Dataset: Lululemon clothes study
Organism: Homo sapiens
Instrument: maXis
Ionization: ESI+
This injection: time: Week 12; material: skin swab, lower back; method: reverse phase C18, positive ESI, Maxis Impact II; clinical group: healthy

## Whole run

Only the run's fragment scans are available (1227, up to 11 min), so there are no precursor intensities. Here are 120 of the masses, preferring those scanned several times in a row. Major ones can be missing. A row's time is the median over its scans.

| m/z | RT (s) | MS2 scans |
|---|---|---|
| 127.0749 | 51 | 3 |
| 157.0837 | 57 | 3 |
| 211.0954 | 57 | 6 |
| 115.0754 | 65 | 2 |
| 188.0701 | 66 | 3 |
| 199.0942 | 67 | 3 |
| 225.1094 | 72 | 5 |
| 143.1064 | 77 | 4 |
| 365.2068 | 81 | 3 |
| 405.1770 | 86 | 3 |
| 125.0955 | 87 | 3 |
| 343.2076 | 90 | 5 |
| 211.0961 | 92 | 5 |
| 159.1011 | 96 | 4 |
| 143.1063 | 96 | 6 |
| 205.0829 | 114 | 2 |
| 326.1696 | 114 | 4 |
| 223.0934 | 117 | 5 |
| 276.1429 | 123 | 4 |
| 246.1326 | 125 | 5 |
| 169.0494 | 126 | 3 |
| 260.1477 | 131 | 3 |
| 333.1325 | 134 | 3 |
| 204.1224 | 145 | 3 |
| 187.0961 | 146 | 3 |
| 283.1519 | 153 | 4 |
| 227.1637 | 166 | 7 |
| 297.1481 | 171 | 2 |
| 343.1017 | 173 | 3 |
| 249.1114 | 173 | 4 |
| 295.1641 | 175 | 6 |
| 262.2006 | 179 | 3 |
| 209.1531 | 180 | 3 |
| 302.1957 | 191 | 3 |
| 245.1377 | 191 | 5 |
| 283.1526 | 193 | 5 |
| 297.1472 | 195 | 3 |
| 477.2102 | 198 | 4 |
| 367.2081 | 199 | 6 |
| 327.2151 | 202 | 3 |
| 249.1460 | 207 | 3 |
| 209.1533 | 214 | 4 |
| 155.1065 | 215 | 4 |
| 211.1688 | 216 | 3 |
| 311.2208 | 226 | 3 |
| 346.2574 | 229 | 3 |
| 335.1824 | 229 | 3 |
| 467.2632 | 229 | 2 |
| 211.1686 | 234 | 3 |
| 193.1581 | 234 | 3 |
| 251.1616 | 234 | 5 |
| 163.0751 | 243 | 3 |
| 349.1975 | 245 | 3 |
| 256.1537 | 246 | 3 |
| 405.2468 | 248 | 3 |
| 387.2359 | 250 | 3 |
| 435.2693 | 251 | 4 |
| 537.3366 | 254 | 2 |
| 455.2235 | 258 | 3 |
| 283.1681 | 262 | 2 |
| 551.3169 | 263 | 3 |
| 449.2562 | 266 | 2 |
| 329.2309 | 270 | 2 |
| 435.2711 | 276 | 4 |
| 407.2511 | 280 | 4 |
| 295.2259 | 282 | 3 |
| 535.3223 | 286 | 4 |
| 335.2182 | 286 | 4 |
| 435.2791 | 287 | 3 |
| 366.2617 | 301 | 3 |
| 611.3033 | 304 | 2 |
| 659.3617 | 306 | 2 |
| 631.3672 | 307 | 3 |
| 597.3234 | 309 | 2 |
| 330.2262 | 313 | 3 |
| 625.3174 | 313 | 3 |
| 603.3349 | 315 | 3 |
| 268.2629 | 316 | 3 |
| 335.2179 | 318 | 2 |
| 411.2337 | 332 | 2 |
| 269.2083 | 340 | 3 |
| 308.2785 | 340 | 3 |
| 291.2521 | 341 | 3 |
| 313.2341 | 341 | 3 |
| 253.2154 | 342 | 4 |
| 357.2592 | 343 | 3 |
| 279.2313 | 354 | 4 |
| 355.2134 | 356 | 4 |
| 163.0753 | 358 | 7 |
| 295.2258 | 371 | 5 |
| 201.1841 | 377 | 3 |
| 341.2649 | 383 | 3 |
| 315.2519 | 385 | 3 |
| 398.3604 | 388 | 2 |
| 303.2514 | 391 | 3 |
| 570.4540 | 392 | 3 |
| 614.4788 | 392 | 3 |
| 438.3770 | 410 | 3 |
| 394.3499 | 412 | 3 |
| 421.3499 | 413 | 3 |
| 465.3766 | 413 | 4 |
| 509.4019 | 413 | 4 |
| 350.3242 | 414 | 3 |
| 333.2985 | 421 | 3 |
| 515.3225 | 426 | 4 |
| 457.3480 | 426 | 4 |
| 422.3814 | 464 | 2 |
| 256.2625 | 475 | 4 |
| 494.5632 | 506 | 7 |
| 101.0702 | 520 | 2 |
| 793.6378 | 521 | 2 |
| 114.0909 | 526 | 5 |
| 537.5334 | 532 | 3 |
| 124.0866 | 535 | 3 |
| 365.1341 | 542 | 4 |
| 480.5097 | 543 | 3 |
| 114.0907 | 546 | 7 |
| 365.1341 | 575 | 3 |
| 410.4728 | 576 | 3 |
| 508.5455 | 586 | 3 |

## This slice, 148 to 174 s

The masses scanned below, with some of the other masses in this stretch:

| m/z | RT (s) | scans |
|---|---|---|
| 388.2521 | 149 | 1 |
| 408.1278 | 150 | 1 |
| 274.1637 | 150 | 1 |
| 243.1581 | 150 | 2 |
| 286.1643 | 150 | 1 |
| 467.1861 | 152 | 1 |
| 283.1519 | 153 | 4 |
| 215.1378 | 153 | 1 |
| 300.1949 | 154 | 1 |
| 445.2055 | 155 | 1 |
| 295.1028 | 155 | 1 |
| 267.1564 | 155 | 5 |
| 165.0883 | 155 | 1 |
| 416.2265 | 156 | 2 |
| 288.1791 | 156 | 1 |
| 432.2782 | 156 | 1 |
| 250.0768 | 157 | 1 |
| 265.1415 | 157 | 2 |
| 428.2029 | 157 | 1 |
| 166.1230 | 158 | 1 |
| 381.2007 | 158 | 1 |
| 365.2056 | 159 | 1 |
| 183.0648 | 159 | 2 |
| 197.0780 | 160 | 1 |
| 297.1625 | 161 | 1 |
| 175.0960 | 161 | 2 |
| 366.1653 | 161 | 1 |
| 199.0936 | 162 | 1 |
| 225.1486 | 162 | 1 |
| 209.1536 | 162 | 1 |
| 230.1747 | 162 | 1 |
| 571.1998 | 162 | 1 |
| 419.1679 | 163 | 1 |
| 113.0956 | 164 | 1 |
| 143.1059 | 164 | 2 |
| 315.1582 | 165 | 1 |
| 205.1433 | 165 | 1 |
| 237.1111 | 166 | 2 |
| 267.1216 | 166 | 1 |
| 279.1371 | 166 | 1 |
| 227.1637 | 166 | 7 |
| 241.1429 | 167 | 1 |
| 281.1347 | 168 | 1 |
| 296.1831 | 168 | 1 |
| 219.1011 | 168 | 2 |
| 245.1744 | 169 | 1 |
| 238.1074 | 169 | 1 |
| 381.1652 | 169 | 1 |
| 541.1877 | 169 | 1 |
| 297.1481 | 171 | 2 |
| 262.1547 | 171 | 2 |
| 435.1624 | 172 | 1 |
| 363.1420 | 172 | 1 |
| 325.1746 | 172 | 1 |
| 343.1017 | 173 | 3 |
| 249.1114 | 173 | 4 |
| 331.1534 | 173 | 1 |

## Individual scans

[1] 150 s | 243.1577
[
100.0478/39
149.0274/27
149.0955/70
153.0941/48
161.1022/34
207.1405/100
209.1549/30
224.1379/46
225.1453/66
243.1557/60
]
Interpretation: No formula scored well. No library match.

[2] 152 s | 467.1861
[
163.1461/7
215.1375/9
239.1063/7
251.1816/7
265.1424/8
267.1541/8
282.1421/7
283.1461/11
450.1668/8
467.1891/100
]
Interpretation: Tentative composition C21H32NaO10+. This ion alone may not settle the call. Estimated probability 0.85.
Fragment ions:
  467.1891 C21H32NaO10+ precursor
  267.1541 C13H24NaO4+
  251.1816 C19H23+

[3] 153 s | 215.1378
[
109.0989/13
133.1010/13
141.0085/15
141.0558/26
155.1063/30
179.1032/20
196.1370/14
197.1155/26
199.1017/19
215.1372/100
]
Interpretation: Ion formula C10H19N2O3+; adduct and structure open. This scan alone may not settle the call.

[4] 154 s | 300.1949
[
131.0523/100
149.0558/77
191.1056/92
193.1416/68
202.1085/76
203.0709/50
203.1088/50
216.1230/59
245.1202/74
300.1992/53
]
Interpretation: No formula scored well. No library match.

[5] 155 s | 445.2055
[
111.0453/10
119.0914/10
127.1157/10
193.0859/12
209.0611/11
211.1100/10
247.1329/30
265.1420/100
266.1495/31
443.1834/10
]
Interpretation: Tentative composition C21H33O10+. Estimated probability 0.81.
Chance of each structure for C21H32O10 [M+H]+:
  dihydrophaseic acid 4-O-glucoside, CC(C=CC1(O)C2(C)COC1(C)CC(OC1OC(CO)C(O)C(O)C1O)C2)=CC(=O)O 0.15
  something else 0.85
Fragment ions:
  265.1420 C15H21O4+
  247.1329 C15H19O3+
  211.1100 C15H15O+
  209.0611 C14H9O2+
  193.0859 C11H13O3+
  111.0453 C6H7O2+

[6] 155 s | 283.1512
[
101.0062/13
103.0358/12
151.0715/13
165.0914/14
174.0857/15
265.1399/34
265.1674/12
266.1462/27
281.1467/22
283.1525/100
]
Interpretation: Tentative composition C15H23O5+. This scan alone may not settle the call.

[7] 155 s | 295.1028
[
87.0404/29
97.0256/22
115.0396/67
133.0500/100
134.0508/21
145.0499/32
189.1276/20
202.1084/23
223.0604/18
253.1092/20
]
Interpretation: Tentative composition C11H19O9+. Much of the strong signal is not assigned to this ion.

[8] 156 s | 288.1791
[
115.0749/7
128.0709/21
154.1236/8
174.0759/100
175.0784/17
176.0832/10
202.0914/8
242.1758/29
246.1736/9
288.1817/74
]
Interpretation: Mass differences fit CH2O2 to 242.1758. Candidate ion formulas, none certain: C14H26NO5+ 0.87. Top candidate: [M+H]+ of C14H25NO5. Under C14H26NO5+: fragment formulas: 242.1758 C13H24NO3+, 174.0759 C7H12NO4+, 154.1236 C9H16NO+, 128.0709 C6H10NO2+, 115.0749 C6H11O2+. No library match.

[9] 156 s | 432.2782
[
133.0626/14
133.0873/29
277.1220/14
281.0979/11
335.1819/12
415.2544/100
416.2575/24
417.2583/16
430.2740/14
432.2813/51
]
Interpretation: Ion formula C18H42NO10+; adduct and structure open. This scan alone may not settle the call.

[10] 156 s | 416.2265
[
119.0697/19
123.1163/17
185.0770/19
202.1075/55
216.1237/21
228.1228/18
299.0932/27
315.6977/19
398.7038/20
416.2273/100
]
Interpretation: Likely formula C20H33NO8 ([M+H]+, ion C20H34NO8+). This scan alone may not settle the call. Estimated probability 0.90.
Chance of each structure for C20H33NO8 [M+H]+:
  COC(=O)CCC(=O)OCCN1C(C)(C)CC(OC(=O)CCC(=O)O)CC1(C)C (in silico) 0.14
  something else 0.86
Fragment ions:
  416.2273 C20H34NO8+ precursor
  228.1228 C11H18NO4+
  216.1237 C10H18NO4+
  202.1075 C9H16NO4+
  123.1163 C9H15+
  119.0697 C5H11O3+

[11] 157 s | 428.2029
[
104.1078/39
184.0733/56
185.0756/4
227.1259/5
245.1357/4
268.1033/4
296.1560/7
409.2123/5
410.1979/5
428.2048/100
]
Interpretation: Tentatively the lipid LPC 9:1;O2 (C17H34NO9P, [M+H]+). Estimated probability 0.57.
Fragment ions:
  428.2048 C17H35NO9P+ precursor
  410.1979 C17H33NO8P+
  245.1357 C12H21O5+
  227.1259 C12H19O4+
  184.0733 C5H15NO4P+
  104.1078 C5H14NO+

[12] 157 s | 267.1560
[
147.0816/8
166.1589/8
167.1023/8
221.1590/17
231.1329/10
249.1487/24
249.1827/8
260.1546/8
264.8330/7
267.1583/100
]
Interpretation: Tentative composition C15H23O4+. This scan alone may not settle the call.

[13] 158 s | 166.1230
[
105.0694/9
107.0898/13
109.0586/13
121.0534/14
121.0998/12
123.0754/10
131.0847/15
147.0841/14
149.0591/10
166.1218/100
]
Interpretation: Tentative composition C10H16NO+.

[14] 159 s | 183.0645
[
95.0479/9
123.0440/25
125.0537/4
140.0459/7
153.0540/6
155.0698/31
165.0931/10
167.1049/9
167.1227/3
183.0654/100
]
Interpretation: Likely formula C9H10O4 ([M+H]+, ion C9H11O4+). Estimated probability 0.97.
Chance of each structure for C9H10O4 [M+H]+:
  Syringaldehyde, COc1cc(C=O)cc(OC)c1O 0.32
  2-hydroxy-4,6-dimethoxybenzaldehyde, COc1cc(O)c(C=O)c(OC)c1 0.09
  COC1=C(OC)C2OC2(C=O)C=C1 0.08
  something else 0.51
Fragment ions:
  183.0654 C9H11O4+ precursor
  155.0698 C8H11O3+
  153.0540 C8H9O3+
  123.0440 C7H7O2+
  95.0479 C6H7O+

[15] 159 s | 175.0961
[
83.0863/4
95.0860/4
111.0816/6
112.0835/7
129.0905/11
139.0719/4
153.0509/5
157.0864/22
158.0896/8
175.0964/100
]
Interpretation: Likely formula C8H14O4 ([M+H]+, ion C8H15O4+).

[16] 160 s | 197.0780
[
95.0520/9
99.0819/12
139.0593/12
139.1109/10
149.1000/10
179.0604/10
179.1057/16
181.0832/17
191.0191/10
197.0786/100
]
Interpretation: Appears at about the same time as scan 15, and together they fit one molecule, C8H14O4, as [M+H]+ there and [M+Na]+ here. So this ion is probably C8H14NaO4+.

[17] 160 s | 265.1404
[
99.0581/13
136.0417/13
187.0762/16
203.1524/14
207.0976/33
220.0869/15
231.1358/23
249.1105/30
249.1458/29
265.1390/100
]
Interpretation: Candidate ion formulas, none certain: C10H21N2O6+ 0.10. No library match.

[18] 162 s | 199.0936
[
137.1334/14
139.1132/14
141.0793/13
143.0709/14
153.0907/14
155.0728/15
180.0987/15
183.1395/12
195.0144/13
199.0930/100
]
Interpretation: Ion formula C8H16NaO4+; adduct and structure open. This ion alone may not settle the call.

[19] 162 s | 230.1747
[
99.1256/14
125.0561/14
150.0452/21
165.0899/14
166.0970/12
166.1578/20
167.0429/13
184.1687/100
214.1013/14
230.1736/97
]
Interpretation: Ion formula C12H24NO3+; adduct and structure open.

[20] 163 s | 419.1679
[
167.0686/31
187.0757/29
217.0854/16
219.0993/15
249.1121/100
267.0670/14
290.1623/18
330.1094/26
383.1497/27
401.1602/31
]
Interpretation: Tentative composition C22H27O8+. Estimated probability 0.85.
Chance of each structure for C22H26O8 [M+H]+:
  syringaresinol, COc1cc(C2OCC3C(c4cc(OC)c(O)c(OC)c4)OCC23)cc(OC)c1O 0.24
  something else 0.76
Fragment ions:
  401.1602 C22H25O7+
  383.1497 C22H23O6+
  249.1121 C14H17O4+
  219.0993 C13H15O3+
  217.0854 C13H13O3+
  187.0757 C12H11O2+
  167.0686 C9H11O3+

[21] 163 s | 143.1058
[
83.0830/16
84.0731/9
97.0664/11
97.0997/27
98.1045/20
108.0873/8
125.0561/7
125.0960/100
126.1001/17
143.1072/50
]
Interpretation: Likely formula C8H14O2 ([M+H]+, ion C8H15O2+). This scan alone may not settle the call. Estimated probability 0.92.
Chance of each structure for C8H14O2 [M+H]+:
  gamma-Octanolactone, CCCCC1CCC(=O)O1 0.09
  3,6-Octanedione, CCC(=O)CCC(=O)CC 0.04
  6-methylheptane-2,5-dione, CC(=O)CCC(=O)C(C)C 0.03
  3-methylheptane-2,6-dione, CC(=O)CCC(C)C(C)=O 0.03
  2,5-Octanedione, CCCC(=O)CCC(C)=O 0.03
  something else 0.78
Fragment ions:
  143.1072 C8H15O2+ precursor
  125.0960 C8H13O+
  97.0997 C7H13+
  97.0664 C6H9O+

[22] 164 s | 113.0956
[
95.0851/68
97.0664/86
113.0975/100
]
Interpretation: Tentative composition C7H13O+. Estimated probability 0.63.
Fragment ions:
  113.0975 C7H13O+ precursor
  97.0664 C6H9O+
  95.0851 C7H11+

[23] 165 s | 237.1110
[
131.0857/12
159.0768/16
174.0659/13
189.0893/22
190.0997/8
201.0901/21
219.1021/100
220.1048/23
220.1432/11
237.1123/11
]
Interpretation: Ion formula C13H17O4+; adduct and structure open. Estimated probability 0.92.
Fragment ions:
  237.1123 C13H17O4+ precursor
  219.1021 C13H15O3+
  201.0901 C13H13O2+
  189.0893 C12H13O2+
  131.0857 C10H11+

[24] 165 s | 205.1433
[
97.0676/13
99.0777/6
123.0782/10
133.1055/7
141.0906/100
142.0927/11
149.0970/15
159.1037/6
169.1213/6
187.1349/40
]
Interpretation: Likely formula C10H20O4 ([M+H]+, ion C10H21O4+). This scan alone may not settle the call. Estimated probability 0.91.
Fragment ions:
  187.1349 C10H19O3+
  169.1213 C10H17O2+
  141.0906 C8H13O2+

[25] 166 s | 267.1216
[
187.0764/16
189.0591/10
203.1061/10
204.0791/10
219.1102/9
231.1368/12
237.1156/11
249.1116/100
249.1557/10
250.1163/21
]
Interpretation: Tentative composition C14H19O5+. Estimated probability 0.57.
Fragment ions:
  249.1116 C14H17O4+
  203.1061 C13H15O2+
  187.0764 C12H11O2+

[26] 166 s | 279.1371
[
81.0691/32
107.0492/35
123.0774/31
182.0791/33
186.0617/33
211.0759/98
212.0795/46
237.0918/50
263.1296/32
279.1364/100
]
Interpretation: Tentative composition C19H19O2+. May be an in-source fragment. Much of the strong signal is not assigned to this ion.

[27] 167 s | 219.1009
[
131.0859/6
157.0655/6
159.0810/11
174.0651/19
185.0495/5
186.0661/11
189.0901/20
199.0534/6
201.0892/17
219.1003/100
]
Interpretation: Ion formula C13H15O3+; adduct and structure open.

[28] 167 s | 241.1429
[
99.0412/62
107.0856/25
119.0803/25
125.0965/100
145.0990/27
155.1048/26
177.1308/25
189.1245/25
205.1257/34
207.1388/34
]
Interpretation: Tentative composition C13H21O4+. Much of the strong signal is not assigned to this ion.

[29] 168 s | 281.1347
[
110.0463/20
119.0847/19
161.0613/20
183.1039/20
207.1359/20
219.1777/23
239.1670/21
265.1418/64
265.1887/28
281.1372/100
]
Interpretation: Tentative composition C15H21O5+. This scan alone may not settle the call. Much of the strong signal is not assigned to this ion.

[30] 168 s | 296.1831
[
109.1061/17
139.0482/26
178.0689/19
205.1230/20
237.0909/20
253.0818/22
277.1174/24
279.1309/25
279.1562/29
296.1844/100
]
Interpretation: Tentative composition C16H26NO4+. This scan alone may not settle the call. Much of the strong signal is not assigned to this ion.

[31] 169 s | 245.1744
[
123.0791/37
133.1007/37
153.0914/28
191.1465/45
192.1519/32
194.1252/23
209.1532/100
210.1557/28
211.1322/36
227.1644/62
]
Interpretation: Tentative composition C13H25O4+.

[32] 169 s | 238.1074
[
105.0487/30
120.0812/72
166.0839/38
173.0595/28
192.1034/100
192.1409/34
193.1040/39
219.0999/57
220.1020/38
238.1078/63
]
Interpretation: Tentative composition C12H16NO4+. Much of the strong signal is not assigned to this ion.

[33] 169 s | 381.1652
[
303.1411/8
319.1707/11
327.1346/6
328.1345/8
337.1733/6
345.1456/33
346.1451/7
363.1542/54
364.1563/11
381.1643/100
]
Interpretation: Mass differences fit H2O to 363.1542, 2 H2O to 345.1456, CO2 to 337.1733, 3 H2O to 327.1346. No formula scored well. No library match.

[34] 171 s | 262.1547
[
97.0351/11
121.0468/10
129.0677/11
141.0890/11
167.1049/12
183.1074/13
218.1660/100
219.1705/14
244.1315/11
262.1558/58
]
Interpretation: Mass differences fit CO2 to 218.1660. Candidate ion formulas, none certain: C14H20N3O2+ 0.15. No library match.

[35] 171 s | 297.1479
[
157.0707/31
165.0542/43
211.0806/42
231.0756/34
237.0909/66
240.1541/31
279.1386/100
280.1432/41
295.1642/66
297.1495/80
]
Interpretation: Tentative composition C19H21O3+. Much of the strong signal is not assigned to this ion.

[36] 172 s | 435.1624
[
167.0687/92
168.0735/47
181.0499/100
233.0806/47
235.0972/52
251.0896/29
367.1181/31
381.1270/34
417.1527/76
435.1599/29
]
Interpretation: Tentative composition C22H27O9+. Estimated probability 0.57.
Chance of each structure for C22H26O9 [M+H]+:
  Ciwujiatone, COc1cc(C(=O)C2COC(c3cc(OC)c(O)c(OC)c3)C2CO)cc(OC)c1O 0.20
  something else 0.80
Fragment ions:
  417.1527 C22H25O8+
  367.1181 C21H19O6+
  251.0896 C13H15O5+
  235.0972 C13H15O4+
  233.0806 C13H13O4+
  181.0499 C9H9O4+
  167.0687 C9H11O3+

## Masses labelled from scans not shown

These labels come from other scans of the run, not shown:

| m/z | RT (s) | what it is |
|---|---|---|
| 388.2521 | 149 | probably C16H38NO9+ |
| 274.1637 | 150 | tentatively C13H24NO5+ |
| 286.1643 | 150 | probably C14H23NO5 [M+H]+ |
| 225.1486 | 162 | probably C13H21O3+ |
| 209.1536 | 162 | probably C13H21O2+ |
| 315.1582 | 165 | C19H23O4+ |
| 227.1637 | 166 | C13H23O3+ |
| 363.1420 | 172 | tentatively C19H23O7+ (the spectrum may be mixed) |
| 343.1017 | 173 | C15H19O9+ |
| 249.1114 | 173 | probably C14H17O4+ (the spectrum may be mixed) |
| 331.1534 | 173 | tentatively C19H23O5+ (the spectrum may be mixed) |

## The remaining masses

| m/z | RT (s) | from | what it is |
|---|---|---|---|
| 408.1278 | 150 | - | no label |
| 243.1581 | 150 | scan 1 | no label |
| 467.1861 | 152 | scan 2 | tentatively C21H32NaO10+ |
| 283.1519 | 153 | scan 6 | tentatively C15H23O5+ |
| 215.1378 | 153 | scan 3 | probably C10H19N2O3+ |
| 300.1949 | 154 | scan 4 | no label |
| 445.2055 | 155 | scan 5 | tentatively C21H33O10+ |
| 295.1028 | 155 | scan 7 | tentatively C11H19O9+ (the spectrum may be mixed) |
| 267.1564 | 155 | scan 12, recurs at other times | tentatively C15H23O4+ (perhaps background, or a peak's tail) |
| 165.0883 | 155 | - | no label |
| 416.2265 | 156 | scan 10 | probably C20H33NO8 [M+H]+ |
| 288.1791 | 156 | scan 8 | no label |
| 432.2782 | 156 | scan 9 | probably C18H42NO10+ |
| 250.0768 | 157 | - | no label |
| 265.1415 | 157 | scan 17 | no label |
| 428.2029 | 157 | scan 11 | tentatively LPC 9:1;O2, C17H34NO9P [M+H]+ |
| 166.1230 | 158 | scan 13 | tentatively C10H16NO+ |
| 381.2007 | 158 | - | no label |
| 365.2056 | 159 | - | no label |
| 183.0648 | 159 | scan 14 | probably C9H10O4 [M+H]+ |
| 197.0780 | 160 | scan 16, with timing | probably [M+Na]+ of the molecule that gives 175.0960 (C8H14O4) |
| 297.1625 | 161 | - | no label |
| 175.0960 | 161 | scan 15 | probably C8H14O4 [M+H]+ |
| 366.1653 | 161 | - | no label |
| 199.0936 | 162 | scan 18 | probably C8H16NaO4+ |
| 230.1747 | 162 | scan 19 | probably C12H24NO3+ |
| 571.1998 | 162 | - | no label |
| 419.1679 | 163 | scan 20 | tentatively C22H27O8+ |
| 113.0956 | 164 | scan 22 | tentatively C7H13O+ |
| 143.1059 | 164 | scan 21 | probably C8H14O2 [M+H]+ |
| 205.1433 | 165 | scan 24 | probably C10H20O4 [M+H]+ |
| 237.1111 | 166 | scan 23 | C13H17O4+ |
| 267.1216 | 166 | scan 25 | tentatively C14H19O5+ |
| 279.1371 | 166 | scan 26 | tentatively C19H19O2+ (the spectrum may be mixed) |
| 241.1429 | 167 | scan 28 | tentatively C13H21O4+ (the spectrum may be mixed) |
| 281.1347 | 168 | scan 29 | tentatively C15H21O5+ (the spectrum may be mixed) |
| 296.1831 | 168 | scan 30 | tentatively C16H26NO4+ (the spectrum may be mixed) |
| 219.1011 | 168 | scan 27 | probably C13H15O3+ |
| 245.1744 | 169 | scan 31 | tentatively C13H25O4+ |
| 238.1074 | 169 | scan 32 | tentatively C12H16NO4+ (the spectrum may be mixed) |
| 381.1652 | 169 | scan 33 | no label |
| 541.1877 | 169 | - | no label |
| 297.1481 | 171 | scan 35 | tentatively C19H21O3+ (the spectrum may be mixed) |
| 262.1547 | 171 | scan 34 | no label |
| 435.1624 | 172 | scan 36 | tentatively C22H27O9+ |
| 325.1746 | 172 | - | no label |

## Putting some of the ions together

- At 161 s, 2 masses probably come from one molecule, C8H14O4: 175.0960 [M+H]+ and 197.0780 [M+Na]+.